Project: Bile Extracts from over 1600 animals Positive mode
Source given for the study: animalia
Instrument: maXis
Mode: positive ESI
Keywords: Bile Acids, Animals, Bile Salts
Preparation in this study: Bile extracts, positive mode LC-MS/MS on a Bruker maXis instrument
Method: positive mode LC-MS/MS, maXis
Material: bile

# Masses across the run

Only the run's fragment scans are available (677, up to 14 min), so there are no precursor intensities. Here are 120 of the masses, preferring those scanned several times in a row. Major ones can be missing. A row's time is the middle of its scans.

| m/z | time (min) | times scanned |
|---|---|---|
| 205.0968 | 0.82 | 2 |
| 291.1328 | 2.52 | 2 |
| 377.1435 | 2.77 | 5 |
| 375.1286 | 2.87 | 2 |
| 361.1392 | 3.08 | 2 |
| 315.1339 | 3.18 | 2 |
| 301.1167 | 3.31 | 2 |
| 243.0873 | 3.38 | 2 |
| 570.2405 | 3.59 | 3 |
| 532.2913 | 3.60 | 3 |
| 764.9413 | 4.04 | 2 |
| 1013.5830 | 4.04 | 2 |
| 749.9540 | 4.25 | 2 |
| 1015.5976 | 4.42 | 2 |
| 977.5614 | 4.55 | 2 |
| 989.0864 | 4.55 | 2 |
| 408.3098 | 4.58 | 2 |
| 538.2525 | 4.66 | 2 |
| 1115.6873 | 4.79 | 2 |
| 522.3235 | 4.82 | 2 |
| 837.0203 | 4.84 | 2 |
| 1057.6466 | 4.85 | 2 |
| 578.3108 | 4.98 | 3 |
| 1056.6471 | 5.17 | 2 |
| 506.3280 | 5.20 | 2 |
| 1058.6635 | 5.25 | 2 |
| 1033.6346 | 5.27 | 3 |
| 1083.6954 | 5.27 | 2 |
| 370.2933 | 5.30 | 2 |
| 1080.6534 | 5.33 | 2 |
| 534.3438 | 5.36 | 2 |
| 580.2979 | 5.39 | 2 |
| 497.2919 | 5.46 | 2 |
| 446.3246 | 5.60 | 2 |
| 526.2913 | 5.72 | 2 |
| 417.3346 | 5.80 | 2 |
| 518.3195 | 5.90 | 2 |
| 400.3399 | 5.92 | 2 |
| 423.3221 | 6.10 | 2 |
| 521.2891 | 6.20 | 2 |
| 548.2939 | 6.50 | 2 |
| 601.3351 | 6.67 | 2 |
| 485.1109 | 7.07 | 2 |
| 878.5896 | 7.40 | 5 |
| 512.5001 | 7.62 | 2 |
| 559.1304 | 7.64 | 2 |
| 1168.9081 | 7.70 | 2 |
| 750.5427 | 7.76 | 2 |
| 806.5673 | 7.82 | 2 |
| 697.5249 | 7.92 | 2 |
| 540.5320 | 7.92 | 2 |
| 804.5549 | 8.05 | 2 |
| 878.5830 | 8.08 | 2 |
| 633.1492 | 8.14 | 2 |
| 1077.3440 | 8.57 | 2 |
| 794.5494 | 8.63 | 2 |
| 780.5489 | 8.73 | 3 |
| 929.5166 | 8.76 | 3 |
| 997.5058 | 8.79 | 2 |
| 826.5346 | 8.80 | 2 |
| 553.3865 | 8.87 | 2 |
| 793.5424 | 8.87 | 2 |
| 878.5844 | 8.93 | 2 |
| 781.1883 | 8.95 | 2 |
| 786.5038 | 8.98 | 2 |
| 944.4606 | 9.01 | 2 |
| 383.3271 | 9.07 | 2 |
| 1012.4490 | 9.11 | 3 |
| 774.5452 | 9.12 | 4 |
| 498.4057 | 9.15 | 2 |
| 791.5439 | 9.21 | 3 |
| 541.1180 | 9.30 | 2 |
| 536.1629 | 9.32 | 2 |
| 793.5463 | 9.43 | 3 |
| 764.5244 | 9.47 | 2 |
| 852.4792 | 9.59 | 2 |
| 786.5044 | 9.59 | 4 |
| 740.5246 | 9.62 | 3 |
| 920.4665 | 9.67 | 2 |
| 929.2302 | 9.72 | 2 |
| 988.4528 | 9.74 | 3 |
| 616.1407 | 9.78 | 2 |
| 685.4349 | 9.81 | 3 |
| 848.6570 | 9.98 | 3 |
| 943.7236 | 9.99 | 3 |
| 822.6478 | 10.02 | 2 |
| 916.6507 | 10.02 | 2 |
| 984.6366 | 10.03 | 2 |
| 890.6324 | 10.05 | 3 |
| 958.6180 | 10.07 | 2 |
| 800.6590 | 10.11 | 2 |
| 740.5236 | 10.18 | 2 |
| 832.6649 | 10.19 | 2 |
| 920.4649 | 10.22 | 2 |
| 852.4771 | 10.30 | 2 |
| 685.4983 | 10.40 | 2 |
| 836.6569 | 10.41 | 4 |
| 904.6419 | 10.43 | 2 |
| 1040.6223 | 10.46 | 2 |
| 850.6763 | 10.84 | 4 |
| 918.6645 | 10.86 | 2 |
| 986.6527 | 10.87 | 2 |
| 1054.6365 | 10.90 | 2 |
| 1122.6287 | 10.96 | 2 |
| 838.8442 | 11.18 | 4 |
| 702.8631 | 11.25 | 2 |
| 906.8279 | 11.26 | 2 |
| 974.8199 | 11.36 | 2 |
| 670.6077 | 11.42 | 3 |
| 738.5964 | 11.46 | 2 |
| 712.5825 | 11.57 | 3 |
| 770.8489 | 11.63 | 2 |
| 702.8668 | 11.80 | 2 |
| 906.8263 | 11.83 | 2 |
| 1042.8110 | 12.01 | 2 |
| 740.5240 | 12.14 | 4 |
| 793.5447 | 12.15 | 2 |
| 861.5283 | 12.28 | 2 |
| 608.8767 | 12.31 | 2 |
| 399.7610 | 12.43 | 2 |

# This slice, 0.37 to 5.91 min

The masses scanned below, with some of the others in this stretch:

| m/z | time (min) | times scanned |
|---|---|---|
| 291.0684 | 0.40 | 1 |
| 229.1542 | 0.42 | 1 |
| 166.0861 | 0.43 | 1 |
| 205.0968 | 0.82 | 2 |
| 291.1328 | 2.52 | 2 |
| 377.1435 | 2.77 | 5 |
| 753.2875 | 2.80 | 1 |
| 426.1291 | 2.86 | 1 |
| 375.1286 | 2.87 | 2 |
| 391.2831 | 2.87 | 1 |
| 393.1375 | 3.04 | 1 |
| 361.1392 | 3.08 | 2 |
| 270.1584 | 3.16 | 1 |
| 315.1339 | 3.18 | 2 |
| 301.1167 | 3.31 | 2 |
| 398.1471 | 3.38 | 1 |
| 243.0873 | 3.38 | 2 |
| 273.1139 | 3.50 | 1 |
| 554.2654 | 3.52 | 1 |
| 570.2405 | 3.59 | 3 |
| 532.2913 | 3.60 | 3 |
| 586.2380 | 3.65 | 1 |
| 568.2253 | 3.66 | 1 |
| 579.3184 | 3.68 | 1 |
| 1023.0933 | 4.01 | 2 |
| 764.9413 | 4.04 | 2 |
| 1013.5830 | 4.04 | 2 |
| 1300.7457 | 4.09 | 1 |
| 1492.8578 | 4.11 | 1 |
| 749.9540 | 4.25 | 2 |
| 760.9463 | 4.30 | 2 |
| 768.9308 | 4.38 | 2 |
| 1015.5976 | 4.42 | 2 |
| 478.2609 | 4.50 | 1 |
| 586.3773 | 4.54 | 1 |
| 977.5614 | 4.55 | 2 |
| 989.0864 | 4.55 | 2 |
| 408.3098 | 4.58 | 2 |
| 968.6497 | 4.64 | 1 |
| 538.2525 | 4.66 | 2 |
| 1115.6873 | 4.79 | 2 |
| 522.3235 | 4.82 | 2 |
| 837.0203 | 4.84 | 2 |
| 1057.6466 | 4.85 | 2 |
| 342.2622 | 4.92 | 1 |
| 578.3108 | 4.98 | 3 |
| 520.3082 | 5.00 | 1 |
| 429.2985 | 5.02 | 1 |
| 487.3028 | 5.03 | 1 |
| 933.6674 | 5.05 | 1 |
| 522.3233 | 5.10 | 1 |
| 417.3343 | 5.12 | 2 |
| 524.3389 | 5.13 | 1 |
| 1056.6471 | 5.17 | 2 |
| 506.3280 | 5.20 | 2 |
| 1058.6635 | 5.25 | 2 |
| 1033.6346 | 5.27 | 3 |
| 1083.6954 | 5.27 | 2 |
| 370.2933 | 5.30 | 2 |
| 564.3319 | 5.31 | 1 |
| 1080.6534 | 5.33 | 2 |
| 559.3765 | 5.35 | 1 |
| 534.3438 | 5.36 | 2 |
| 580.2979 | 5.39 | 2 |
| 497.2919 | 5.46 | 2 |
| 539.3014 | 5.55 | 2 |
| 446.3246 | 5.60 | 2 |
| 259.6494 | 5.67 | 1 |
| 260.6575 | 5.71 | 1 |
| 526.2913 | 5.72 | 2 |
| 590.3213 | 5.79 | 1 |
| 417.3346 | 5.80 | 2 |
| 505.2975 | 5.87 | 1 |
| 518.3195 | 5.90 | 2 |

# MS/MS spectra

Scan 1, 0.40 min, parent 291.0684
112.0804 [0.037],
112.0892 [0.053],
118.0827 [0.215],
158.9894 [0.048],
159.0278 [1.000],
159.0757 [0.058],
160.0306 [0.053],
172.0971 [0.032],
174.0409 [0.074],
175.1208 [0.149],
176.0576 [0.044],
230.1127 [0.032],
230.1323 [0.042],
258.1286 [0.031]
[M+Na]+ of C10H12N4O5, probably Inosine, O=c1nc[nH]c2c1ncn2C1OC(CO)C(O)C1O. This ion alone may not settle the call. Confidence 0.74.
Annotated peaks:
- 158.9894 = C4N4NaO2+ (loss of C6H12O3)
- 159.0278 = C5H4N4NaO+ (loss of C5H8O4)
- 159.0757 = C6H11N2O3+ (loss of C4HN2NaO2)
- 174.0409 = C6H8NO5+ (loss of C4H4N3Na)

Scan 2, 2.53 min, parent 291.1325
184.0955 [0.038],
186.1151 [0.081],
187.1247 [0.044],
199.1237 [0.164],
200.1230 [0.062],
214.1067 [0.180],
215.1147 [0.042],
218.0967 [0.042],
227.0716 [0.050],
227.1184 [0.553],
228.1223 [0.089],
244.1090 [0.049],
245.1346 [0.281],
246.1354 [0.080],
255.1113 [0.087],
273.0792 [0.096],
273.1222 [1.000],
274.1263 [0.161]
Likely formula C15H18N2O4 ([M+H]+, ion C15H19N2O4+). Confidence 0.89.
Annotated peaks:
- 187.1247 = C12H15N2+ (loss of C3H4O4)
- 199.1237 = C13H15N2+ (loss of C2H4O4)
- 214.1067 = C10H16NO4+ (loss of C5H3N)
- 227.0716 = C14H11O3+
- 227.1184 = C14H15N2O+ (loss of CH2O2 + H2O)
- 255.1113 = C15H15N2O2+ (loss of 2 H2O)
- 273.1222 = C15H17N2O3+ (loss of H2O)

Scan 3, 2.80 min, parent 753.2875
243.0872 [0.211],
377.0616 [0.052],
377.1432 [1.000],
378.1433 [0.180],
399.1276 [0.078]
The ion is C34H41N8O12+. Confidence 0.99.

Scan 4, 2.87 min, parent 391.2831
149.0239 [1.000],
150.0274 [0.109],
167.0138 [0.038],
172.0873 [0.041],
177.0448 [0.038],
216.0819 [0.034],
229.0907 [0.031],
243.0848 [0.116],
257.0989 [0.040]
[M+H]+ of C24H38O4; a weak lead is Dioctyl Phthalate, CCCCCCCCOC(=O)c1ccccc1C(=O)OCCCCCCCC or something close to it. Confidence 0.56. Likely class: Benzene and substituted derivatives.
Annotated peaks:
- 149.0239 = C8H5O3+

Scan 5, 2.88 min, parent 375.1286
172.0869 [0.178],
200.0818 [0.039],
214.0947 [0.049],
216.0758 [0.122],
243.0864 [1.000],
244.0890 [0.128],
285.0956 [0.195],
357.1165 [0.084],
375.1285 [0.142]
Likely formula C17H18N4O6 ([M+H]+, ion C17H19N4O6+). Confidence 0.96.
Candidates for C17H18N4O6 [M+H]+, with the chance of each:
- Cc1cc2nc3c(=O)[nH]c(=O)nc-3n(CC(O)C(O)C(=O)CO)c2cc1C 27%
- Cc1cc2nc3c(=O)[nH]c(=O)nc-3n(CC3OC(O)C(O)C3O)c2cc1C 6%
- none of these 67%
Annotated peaks:
- 172.0869 = C10H10N3+
- 216.0758 = C11H10N3O2+ (loss of C6H9NO4)
- 357.1165 = C17H17N4O5+ (loss of H2O)
- 375.1285 = precursor

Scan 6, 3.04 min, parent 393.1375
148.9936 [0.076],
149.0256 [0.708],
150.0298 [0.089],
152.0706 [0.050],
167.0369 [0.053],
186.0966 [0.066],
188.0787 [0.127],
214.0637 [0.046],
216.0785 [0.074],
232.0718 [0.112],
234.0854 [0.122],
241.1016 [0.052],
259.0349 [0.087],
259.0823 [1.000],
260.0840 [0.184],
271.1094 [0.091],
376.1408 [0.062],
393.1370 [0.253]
Tentative composition C17H21N4O7+. Confidence 0.59.
Candidates for C17H20N4O7 [M+H]+, with the chance of each:
- Riboflavol, Cc1cc2nc3c(=O)n(O)c(=O)nc-3n(CC(O)C(O)C(O)CO)c2cc1C 24%
- Cc1cc2nc3c(=O)[nH]c(=O)nc-3n(CC(O)C(O)C(O)CO)c2cc1CO 16%
- COc1cc2c(cc1C)nc1c(=O)[nH]c(=O)nc-1n2CC(O)C(O)C(O)CO 7%
- none of these 53%
Annotated peaks:
- 152.0706 = C8H10NO2+
- 232.0718 = C11H10N3O3+ (loss of C6H11NO4)
- 234.0854 = C11H12N3O3+ (loss of C6H9NO4)
- 259.0349 = C12H7N2O5+ (loss of C5H14N2O2)
- 271.1094 = C15H15N2O3+ (loss of C2H6N2O4)
- 393.1370 = precursor

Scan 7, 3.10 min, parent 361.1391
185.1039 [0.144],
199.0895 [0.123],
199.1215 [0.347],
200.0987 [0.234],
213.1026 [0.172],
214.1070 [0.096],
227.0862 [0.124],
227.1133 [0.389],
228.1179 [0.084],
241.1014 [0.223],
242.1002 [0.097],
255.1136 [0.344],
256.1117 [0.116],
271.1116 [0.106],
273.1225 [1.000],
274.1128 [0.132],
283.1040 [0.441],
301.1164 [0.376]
Likely formula C18H20N2O6 ([M+H]+, ion C18H21N2O6+). Confidence 0.83.
Annotated peaks:
- 199.1215 = C13H15N2+ (loss of C5H6O6)
- 213.1026 = C13H13N2O+ (loss of C5H8O5)
- 214.1070 = C10H16NO4+ (loss of C8H5NO2)
- 242.1002 = C11H16NO5+ (loss of C7H5NO)
- 255.1136 = C15H15N2O2+ (loss of C3H6O4)
- 273.1225 = C15H17N2O3+ (loss of C3H4O3)
- 301.1164 = C16H17N2O4+ (loss of C2H4O2)

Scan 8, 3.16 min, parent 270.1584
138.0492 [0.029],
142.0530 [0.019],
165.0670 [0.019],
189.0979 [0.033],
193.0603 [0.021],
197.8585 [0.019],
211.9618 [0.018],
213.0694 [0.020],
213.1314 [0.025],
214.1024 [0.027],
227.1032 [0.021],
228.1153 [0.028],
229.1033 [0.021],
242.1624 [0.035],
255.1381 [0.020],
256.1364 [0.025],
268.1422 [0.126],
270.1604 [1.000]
Precursor loses CO to 242.1624. Candidate ion formulas, none certain: C16H20N3O+, score 0.42.

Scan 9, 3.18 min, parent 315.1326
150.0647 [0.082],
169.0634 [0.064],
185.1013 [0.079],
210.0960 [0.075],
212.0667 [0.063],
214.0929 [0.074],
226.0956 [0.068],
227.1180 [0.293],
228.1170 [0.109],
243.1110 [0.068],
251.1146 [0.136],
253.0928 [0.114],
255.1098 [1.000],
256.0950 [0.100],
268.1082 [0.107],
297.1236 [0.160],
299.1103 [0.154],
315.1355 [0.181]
Tentative composition C17H19N2O4+. Confidence 0.81.
Candidates for C17H18N2O4 [M+H]+, with the chance of each:
- DMCM, CCc1c(C(=O)OC)ncc2[nH]c3cc(OC)c(OC)cc3c12 28%
- none of these 72%
Annotated peaks:
- 169.0634 = C12H9O+ (loss of C5H10N2O3)
- 227.1180 = C14H15N2O+ (loss of C3H4O3)
- 243.1110 = C14H15N2O2+ (loss of C3H4O2)
- 255.1098 = C15H15N2O2+ (loss of C2H4O2)
- 256.0950 = C15H14NO3+ (loss of C2H5NO)
- 297.1236 = C17H17N2O3+ (loss of H2O)
- 315.1355 = precursor

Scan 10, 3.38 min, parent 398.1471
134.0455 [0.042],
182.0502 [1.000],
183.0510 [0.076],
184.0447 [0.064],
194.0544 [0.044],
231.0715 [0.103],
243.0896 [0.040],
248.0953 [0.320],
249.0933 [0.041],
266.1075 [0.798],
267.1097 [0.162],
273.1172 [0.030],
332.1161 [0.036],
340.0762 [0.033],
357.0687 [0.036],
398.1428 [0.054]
Likely formula C16H23N5O5S ([M+H]+, ion C16H24N5O5S+). Confidence 0.95.
Candidates for C16H23N5O5S [M+H]+, with the chance of each:
- 2-Methylthioribosyl-trans-zeatin, CSc1nc(NCC=C(C)CO)c2ncn(C3OC(CO)C(O)C3O)c2n1 48%
- CSc1nc(NC(O)C=C(C)C)c2ncn(C3OC(CO)C(O)C3O)c2n1 4%
- none of these 48%
Annotated peaks:
- 184.0447 = C5H6N5O3+
- 194.0544 = C8H8N3O3+
- 266.1075 = C11H16N5OS+ (loss of C5H8O4)

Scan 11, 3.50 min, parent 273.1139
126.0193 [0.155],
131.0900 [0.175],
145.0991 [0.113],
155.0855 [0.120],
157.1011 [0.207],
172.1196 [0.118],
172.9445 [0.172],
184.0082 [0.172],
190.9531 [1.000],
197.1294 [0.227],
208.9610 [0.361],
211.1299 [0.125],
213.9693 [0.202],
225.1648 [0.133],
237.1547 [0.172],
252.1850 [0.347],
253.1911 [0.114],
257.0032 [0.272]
Tentative composition C16H17O4+. A better scan would help confirm this. Much of the strong signal is not assigned to this ion.

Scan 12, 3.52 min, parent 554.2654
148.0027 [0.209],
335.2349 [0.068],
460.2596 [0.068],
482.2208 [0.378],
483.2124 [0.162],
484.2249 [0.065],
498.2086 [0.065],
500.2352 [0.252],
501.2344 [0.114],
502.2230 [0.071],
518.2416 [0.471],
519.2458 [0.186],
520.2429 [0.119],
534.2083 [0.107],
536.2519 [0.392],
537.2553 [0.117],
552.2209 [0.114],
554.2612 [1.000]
Precursor loses H2O to 536.2519, 2 H2O to 518.2416, 3 H2O to 500.2352. Candidate ion formulas, none certain: C33H36N3O5+, score 0.10.

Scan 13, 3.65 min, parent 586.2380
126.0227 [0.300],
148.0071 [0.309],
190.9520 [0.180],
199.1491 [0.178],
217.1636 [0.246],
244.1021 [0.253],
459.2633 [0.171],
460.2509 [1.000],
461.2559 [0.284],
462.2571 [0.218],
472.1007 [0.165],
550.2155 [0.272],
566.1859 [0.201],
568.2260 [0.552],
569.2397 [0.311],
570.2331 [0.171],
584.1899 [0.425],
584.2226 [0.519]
Precursor loses H2O to 568.2260, 2 H2O to 550.2155.

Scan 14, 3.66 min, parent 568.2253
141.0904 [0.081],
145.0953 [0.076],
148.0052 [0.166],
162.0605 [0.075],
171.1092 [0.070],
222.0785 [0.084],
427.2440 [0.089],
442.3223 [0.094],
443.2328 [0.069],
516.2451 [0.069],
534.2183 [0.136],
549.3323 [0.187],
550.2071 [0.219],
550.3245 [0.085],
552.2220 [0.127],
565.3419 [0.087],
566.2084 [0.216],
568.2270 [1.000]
Fragments with one fitting formula: 145.0953 C6H13N2O2+.

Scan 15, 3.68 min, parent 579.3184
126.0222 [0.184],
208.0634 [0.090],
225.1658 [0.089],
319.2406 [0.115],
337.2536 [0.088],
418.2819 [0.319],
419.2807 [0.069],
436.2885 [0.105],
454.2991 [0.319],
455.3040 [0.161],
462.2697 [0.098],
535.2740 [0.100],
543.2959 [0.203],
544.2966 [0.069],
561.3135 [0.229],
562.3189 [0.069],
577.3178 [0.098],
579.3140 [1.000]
Precursor loses H2O to 561.3135, 2 H2O to 543.2959.

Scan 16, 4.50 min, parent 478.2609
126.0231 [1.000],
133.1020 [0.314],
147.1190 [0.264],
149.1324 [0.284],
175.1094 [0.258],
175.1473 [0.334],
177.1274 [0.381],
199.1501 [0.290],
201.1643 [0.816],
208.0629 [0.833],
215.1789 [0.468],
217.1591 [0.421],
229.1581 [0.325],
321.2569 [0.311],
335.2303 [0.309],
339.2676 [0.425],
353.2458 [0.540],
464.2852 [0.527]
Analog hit: Taurodeoxycholic acid | CC(CCC(=O)NCCS(=O)(=O)O)C1CCC2C3CCC4CC(O)CCC4(C)C3CC(O)C12C | [M+H-2H2O]+ | delta +13.9793 | +O -H2. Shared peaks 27, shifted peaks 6. That gives C26H40NO5S+. Treat the relationship as a lead only.
Annotated peaks:
- 126.0231 = C2H8NO3S+
- 133.1020 = C10H13+
- 147.1190 = C8H19S+
- 149.1324 = C11H17+
- 175.1473 = C13H19+
- 177.1274 = C12H17O+
- 201.1643 = C15H21+
- 208.0629 = C7H14NO4S+
- 215.1789 = C16H23+
- 229.1581 = C16H21O+
- 353.2458 = C24H33O2+ (loss of C2H7NO3S)

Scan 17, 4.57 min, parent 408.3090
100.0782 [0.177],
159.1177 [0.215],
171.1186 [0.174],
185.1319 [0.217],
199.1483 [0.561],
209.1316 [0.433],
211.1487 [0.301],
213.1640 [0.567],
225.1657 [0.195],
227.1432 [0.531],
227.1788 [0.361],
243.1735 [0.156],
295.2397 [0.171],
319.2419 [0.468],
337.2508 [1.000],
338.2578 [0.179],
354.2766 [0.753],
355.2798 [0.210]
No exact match. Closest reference: glycocholic acid, CC(CCC(=O)NCC(=O)O)C1CCC2C3C(O)CC4CC(O)CCC4(C)C3CC(O)C12C ([M+H]+ 466.3163), shifted by -58.0055 (-C2H2O2). 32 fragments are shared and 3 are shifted. So [M+H]+ of C24H41NO4. The formula is firmer than the structure.
Annotated peaks:
- 159.1177 = C12H15+
- 185.1319 = C14H17+
- 199.1483 = C15H19+
- 209.1316 = C16H17+
- 211.1487 = C16H19+
- 213.1640 = C16H21+
- 295.2397 = C22H31+
- 319.2419 = C24H31+
- 337.2508 = C24H33O+
- 354.2766 = C24H36NO+ (loss of 3 H2O)

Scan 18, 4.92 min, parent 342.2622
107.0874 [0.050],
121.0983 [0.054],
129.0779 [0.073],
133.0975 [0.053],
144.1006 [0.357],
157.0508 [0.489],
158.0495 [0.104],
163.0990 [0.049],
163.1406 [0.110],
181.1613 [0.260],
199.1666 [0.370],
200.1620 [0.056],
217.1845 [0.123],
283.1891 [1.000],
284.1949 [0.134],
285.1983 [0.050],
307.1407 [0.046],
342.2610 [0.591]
The ion is C19H36NO4+. Confidence 0.92.
Annotated peaks:
- 144.1006 = C7H14NO2+ (loss of C12H22O2)
- 157.0508 = C7H9O4+ (loss of C12H27N)
- 199.1666 = C12H23O2+ (loss of C7H13NO2)
- 200.1620 = C11H22NO2+ (loss of C8H14O2)
- 283.1891 = C16H27O4+ (loss of C3H9N)
- 342.2610 = precursor

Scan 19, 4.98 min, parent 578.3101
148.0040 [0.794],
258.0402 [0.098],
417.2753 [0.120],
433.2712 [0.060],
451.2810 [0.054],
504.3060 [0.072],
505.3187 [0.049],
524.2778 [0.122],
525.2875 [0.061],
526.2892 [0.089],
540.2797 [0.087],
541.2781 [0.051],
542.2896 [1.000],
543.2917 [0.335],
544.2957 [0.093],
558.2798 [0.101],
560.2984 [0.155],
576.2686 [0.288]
Likely formula C29H49NO7S ([M+Na]+, ion C29H49NNaO7S+). Confidence 0.95. Likely class: Steroids and steroid derivatives.
Annotated peaks:
- 560.2984 = C29H47NNaO6S+ (loss of H2O)

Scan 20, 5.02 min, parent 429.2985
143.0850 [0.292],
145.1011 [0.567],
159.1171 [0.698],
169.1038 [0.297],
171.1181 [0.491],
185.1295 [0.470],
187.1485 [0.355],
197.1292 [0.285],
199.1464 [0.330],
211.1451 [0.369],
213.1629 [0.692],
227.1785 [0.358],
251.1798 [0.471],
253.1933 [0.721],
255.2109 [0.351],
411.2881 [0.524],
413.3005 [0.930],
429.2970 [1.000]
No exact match. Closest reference: Varanic acid, CC(CCC(O)C(C)C(=O)O)C1CCC2C3C(O)CC4CC(O)CCC4(C)C3CC(O)C12C ([M+H-2H2O]+ 431.3156), shifted by -2.0157 (-H2). (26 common, 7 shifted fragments) That gives C27H41O4+. The link is tentative.
Annotated peaks:
- 143.0850 = C11H11+
- 145.1011 = C11H13+
- 159.1171 = C12H15+
- 171.1181 = C13H15+
- 187.1485 = C14H19+
- 199.1464 = C15H19+
- 213.1629 = C16H21+
- 227.1785 = C17H23+
- 251.1798 = C19H23+ (loss of C8H18O4)
- 253.1933 = C19H25+ (loss of C8H16O4)
- 255.2109 = C19H27+ (loss of C8H14O4)
- 411.2881 = C27H39O3+ (loss of H2O)
- 429.2970 = precursor

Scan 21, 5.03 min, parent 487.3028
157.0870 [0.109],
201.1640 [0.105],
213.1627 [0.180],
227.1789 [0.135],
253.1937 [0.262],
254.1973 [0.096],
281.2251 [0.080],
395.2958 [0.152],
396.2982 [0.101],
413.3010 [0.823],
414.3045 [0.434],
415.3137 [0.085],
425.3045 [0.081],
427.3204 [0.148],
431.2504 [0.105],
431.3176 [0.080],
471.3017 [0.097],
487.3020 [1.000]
Tentative composition C26H45O6S+. What was isolated is the M+2 isotope of that ion.

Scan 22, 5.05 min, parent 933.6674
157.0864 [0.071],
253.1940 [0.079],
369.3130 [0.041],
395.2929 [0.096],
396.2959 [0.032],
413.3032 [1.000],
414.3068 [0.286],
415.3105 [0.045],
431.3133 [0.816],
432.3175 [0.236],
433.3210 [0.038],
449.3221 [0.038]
The ion is C54H93O12+. Confidence 0.99.
Annotated peaks:
- 157.0864 = C8H13O3+
- 253.1940 = C19H25+
- 369.3130 = C26H41O+
- 395.2929 = C27H39O2+
- 413.3032 = C27H41O3+
- 431.3133 = C27H43O4+

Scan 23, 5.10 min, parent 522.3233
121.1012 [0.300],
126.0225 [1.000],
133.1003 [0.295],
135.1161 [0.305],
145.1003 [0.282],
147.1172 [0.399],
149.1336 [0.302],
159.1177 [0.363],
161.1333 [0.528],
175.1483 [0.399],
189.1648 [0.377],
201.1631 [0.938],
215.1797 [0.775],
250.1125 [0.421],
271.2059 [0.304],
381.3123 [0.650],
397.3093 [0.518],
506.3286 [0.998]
Tentative composition C29H48NO5S+. Confidence 0.62.
Annotated peaks:
- 121.1012 = C9H13+
- 126.0225 = C2H8NO3S+
- 133.1003 = C10H13+
- 135.1161 = C10H15+
- 145.1003 = C11H13+
- 147.1172 = C11H15+
- 149.1336 = C11H17+
- 159.1177 = C12H15+
- 161.1333 = C12H17+
- 175.1483 = C13H19+
- 201.1631 = C15H21+
- 215.1797 = C16H23+
- 250.1125 = C10H20NO4S+
- 381.3123 = C27H41O+ (loss of C2H7NO4S)

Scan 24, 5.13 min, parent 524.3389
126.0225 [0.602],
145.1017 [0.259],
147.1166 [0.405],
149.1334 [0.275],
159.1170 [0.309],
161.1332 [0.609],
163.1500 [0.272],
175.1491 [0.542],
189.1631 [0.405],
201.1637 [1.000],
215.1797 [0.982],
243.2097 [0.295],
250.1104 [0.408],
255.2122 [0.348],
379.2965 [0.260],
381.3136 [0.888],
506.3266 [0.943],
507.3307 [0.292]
[M+H-H2O]+ of C29H51NO6S; a weak lead is 3alpha,7alpha-dihydroxy-5beta-cholestan-26-oyl taurine, CC(CCCC(C)C1CCC2C3C(O)CC4CC(O)CCC4(C)C3CCC12C)C(=O)NCCS(=O)(=O)O or something close to it. Confidence 0.51.
Candidates for C29H51NO6S [M+H-H2O]+, with the chance of each:
- 3alpha,7alpha-dihydroxy-5beta-cholestan-26-oyl taurine, CC(CCCC(C)C1CCC2C3C(O)CC4CC(O)CCC4(C)C3CCC12C)C(=O)NCCS(=O)(=O)O 41%
- none of these 59%
Annotated peaks:
- 126.0225 = C2H8NO3S+
- 145.1017 = C11H13+
- 147.1166 = C11H15+
- 149.1334 = C11H17+
- 159.1170 = C12H15+
- 161.1332 = C12H17+
- 175.1491 = C13H19+
- 189.1631 = C14H21+
- 201.1637 = C15H21+
- 215.1797 = C16H23+
- 243.2097 = C18H27+
- 250.1104 = C10H20NO4S+
- 379.2965 = C27H39O+
- 506.3266 = C29H48NO4S+ (loss of H2O)

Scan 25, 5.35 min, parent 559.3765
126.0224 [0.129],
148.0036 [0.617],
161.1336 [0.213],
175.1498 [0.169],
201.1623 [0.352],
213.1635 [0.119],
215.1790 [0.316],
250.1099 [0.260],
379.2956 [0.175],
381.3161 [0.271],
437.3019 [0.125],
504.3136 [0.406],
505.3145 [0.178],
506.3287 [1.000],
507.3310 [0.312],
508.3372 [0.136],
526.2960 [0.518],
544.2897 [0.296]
Likely formula C29H51NO6S ([M+NH4]+, ion C29H55N2O6S+). Confidence 0.89.
Candidates for C29H51NO6S [M+NH4]+, with the chance of each:
- 3alpha,7alpha-dihydroxy-5beta-cholestan-26-oyl taurine, CC(CCCC(C)C1CCC2C3C(O)CC4CC(O)CCC4(C)C3CCC12C)C(=O)NCCS(=O)(=O)O 45%
- none of these 55%
Annotated peaks:
- 126.0224 = C2H8NO3S+
- 161.1336 = C12H17+
- 201.1623 = C15H21+
- 213.1635 = C16H21+
- 215.1790 = C16H23+
- 506.3287 = C29H48NO4S+ (loss of 2 H2O + NH3)

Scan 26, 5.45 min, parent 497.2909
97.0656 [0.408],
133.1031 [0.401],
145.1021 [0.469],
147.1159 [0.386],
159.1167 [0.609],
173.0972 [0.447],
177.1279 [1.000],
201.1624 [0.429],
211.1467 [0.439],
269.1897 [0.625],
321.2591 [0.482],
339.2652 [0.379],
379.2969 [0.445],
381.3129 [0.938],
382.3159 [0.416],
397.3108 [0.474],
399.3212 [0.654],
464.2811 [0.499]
Tentative composition C27H45O6S+. Confidence 0.78. Likely class: Steroids and steroid derivatives.
Candidates for C27H48O8S [M+H-2H2O]+, with the chance of each:
- CC(CCCC(C)(O)COS(=O)(=O)O)C1CCC2C3C(O)CC4CC(O)CCC4(C)C3CC(O)C12C 24%
- none of these 76%
Annotated peaks:
- 97.0656 = C6H9O+
- 133.1031 = C7H17S+
- 145.1021 = C11H13+
- 147.1159 = C11H15+
- 159.1167 = C12H15+
- 173.0972 = C12H13O+
- 177.1279 = C12H17O+
- 201.1624 = C15H21+
- 211.1467 = C16H19+
- 269.1897 = C19H25O+
- 321.2591 = C21H37S+ (loss of C6H8O6)
- 339.2652 = C24H35O+
- 399.3212 = C27H43O2+ (loss of H2O4S)

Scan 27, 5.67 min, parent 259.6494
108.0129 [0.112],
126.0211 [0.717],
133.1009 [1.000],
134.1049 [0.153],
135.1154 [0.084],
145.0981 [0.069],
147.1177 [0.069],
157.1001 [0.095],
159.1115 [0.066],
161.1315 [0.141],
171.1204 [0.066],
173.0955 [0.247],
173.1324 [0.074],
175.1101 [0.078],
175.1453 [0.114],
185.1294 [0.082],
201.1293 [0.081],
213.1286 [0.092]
No annotation.

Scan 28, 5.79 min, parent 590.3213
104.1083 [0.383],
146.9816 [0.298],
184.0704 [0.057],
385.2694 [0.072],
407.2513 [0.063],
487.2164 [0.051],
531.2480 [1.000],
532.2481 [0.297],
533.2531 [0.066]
Tentatively the lipid LPC 22:6 (C30H50NO7P, [M+Na]+). Confidence 0.61.
Annotated peaks:
- 104.1083 = C5H14NO+
- 146.9816 = C2H5NaO4P+
- 487.2164 = C25H37NaO6P+ (loss of C5H13NO)
- 531.2480 = C27H41NaO7P+ (loss of C3H9N)
- 532.2481 = C26H40NNaO7P+ (loss of C4H10)

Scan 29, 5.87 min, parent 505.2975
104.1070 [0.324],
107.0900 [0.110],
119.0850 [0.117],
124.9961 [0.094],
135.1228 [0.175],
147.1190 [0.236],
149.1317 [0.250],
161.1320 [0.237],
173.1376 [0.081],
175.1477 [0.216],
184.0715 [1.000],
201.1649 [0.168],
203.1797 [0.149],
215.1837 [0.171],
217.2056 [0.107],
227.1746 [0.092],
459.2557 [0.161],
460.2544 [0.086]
Precursor loses C2H6O to 459.2557. Fragments with one fitting formula: 104.1070 C5H14NO+. Possible markers: 104.1070 (choline).

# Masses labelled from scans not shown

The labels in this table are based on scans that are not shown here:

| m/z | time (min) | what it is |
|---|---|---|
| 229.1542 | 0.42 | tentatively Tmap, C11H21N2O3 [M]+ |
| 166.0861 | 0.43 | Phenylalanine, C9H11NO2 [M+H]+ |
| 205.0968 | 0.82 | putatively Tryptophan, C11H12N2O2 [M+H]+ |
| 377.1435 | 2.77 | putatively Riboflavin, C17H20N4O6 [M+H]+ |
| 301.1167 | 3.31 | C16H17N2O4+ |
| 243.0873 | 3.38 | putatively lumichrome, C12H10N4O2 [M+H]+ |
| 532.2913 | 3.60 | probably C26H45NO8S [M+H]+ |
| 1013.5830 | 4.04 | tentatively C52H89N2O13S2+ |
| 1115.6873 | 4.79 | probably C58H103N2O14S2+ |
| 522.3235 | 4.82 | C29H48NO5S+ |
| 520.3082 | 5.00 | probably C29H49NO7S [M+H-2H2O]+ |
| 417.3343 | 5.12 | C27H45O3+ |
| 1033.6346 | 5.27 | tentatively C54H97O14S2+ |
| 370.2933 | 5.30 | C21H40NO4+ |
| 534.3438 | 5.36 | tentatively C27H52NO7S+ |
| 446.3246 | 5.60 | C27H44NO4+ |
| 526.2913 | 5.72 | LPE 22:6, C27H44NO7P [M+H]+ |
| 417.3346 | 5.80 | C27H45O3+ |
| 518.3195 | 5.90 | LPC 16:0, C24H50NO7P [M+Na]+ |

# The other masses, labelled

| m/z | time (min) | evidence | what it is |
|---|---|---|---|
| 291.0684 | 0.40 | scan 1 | likely Inosine, C10H12N4O5 [M+Na]+ |
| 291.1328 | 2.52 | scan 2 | probably C15H18N2O4 [M+H]+ |
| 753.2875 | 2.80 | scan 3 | C34H41N8O12+ |
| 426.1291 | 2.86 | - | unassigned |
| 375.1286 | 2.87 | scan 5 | probably C17H18N4O6 [M+H]+ |
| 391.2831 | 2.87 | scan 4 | tentatively Dioctyl Phthalate or an isomer, C24H38O4 [M+H]+, usually a lab contaminant |
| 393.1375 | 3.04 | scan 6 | tentatively C17H21N4O7+ |
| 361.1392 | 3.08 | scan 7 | probably C18H20N2O6 [M+H]+ |
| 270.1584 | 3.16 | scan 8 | unassigned |
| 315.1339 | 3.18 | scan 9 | tentatively C17H19N2O4+ |
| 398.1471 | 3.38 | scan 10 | probably C16H23N5O5S [M+H]+ |
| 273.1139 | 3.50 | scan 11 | tentatively C16H17O4+ (the spectrum may be mixed) |
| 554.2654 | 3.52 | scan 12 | unassigned |
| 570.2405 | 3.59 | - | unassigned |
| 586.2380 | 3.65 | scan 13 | unassigned |
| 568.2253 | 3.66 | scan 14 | unassigned |
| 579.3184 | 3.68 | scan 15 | unassigned |
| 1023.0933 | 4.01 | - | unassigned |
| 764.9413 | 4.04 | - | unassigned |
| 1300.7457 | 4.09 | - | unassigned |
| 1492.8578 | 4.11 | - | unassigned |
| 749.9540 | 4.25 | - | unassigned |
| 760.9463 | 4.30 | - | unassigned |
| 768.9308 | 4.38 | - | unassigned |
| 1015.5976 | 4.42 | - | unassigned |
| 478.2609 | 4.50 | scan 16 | C26H40NO5S+ |
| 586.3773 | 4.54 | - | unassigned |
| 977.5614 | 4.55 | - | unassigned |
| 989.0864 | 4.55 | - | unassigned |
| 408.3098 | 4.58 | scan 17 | probably C24H41NO4 [M+H]+ |
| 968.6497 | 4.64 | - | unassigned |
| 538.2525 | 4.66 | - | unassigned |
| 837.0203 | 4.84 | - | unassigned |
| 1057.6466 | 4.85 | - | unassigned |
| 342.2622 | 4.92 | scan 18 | C19H36NO4+ |
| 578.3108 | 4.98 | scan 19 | probably C29H49NO7S [M+Na]+ |
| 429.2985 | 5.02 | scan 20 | C27H41O4+ |
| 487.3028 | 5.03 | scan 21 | perhaps an isotope peak of C26H45O6S+ |
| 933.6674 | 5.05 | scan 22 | C54H93O12+ |
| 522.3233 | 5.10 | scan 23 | tentatively C29H48NO5S+ |
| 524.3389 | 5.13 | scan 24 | tentatively 3alpha,7alpha-dihydroxy-5beta-cholestan-26-oyl taurine or an isomer, C29H51NO6S [M+H-H2O]+ |
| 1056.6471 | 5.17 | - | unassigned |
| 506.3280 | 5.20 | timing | probably [M+H-2H2O]+ of the molecule that gives 524.3389 (C29H51NO6S) |
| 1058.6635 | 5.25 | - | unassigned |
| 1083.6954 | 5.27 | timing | probably [2M+H]+ of the molecule that gives 559.3765 (C29H51NO6S) |
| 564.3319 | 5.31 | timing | probably [M+Na]+ of the molecule that gives 559.3765 (C29H51NO6S) |
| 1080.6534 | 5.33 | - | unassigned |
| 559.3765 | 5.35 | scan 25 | probably C29H51NO6S [M+NH4]+ |
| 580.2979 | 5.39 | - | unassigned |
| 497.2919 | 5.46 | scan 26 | tentatively C27H45O6S+ |
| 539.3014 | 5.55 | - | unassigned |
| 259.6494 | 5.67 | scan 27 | unassigned |
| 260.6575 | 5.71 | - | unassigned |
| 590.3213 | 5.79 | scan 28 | tentatively LPC 22:6, C30H50NO7P [M+Na]+ |
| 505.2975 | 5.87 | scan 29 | unassigned |

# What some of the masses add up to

- At 5.13 min, 2 masses probably come from one molecule, tentatively 3alpha,7alpha-dihydroxy-5beta-cholestan-26-oyl taurine or an isomer (C29H51NO6S): 524.3389 [M+H-H2O]+ and 506.3280 [M+H-2H2O]+.
- At 5.35 min, 3 masses probably come from one molecule, C29H51NO6S: 559.3765 [M+NH4]+, 564.3319 [M+Na]+ and 1083.6954 [2M+H]+.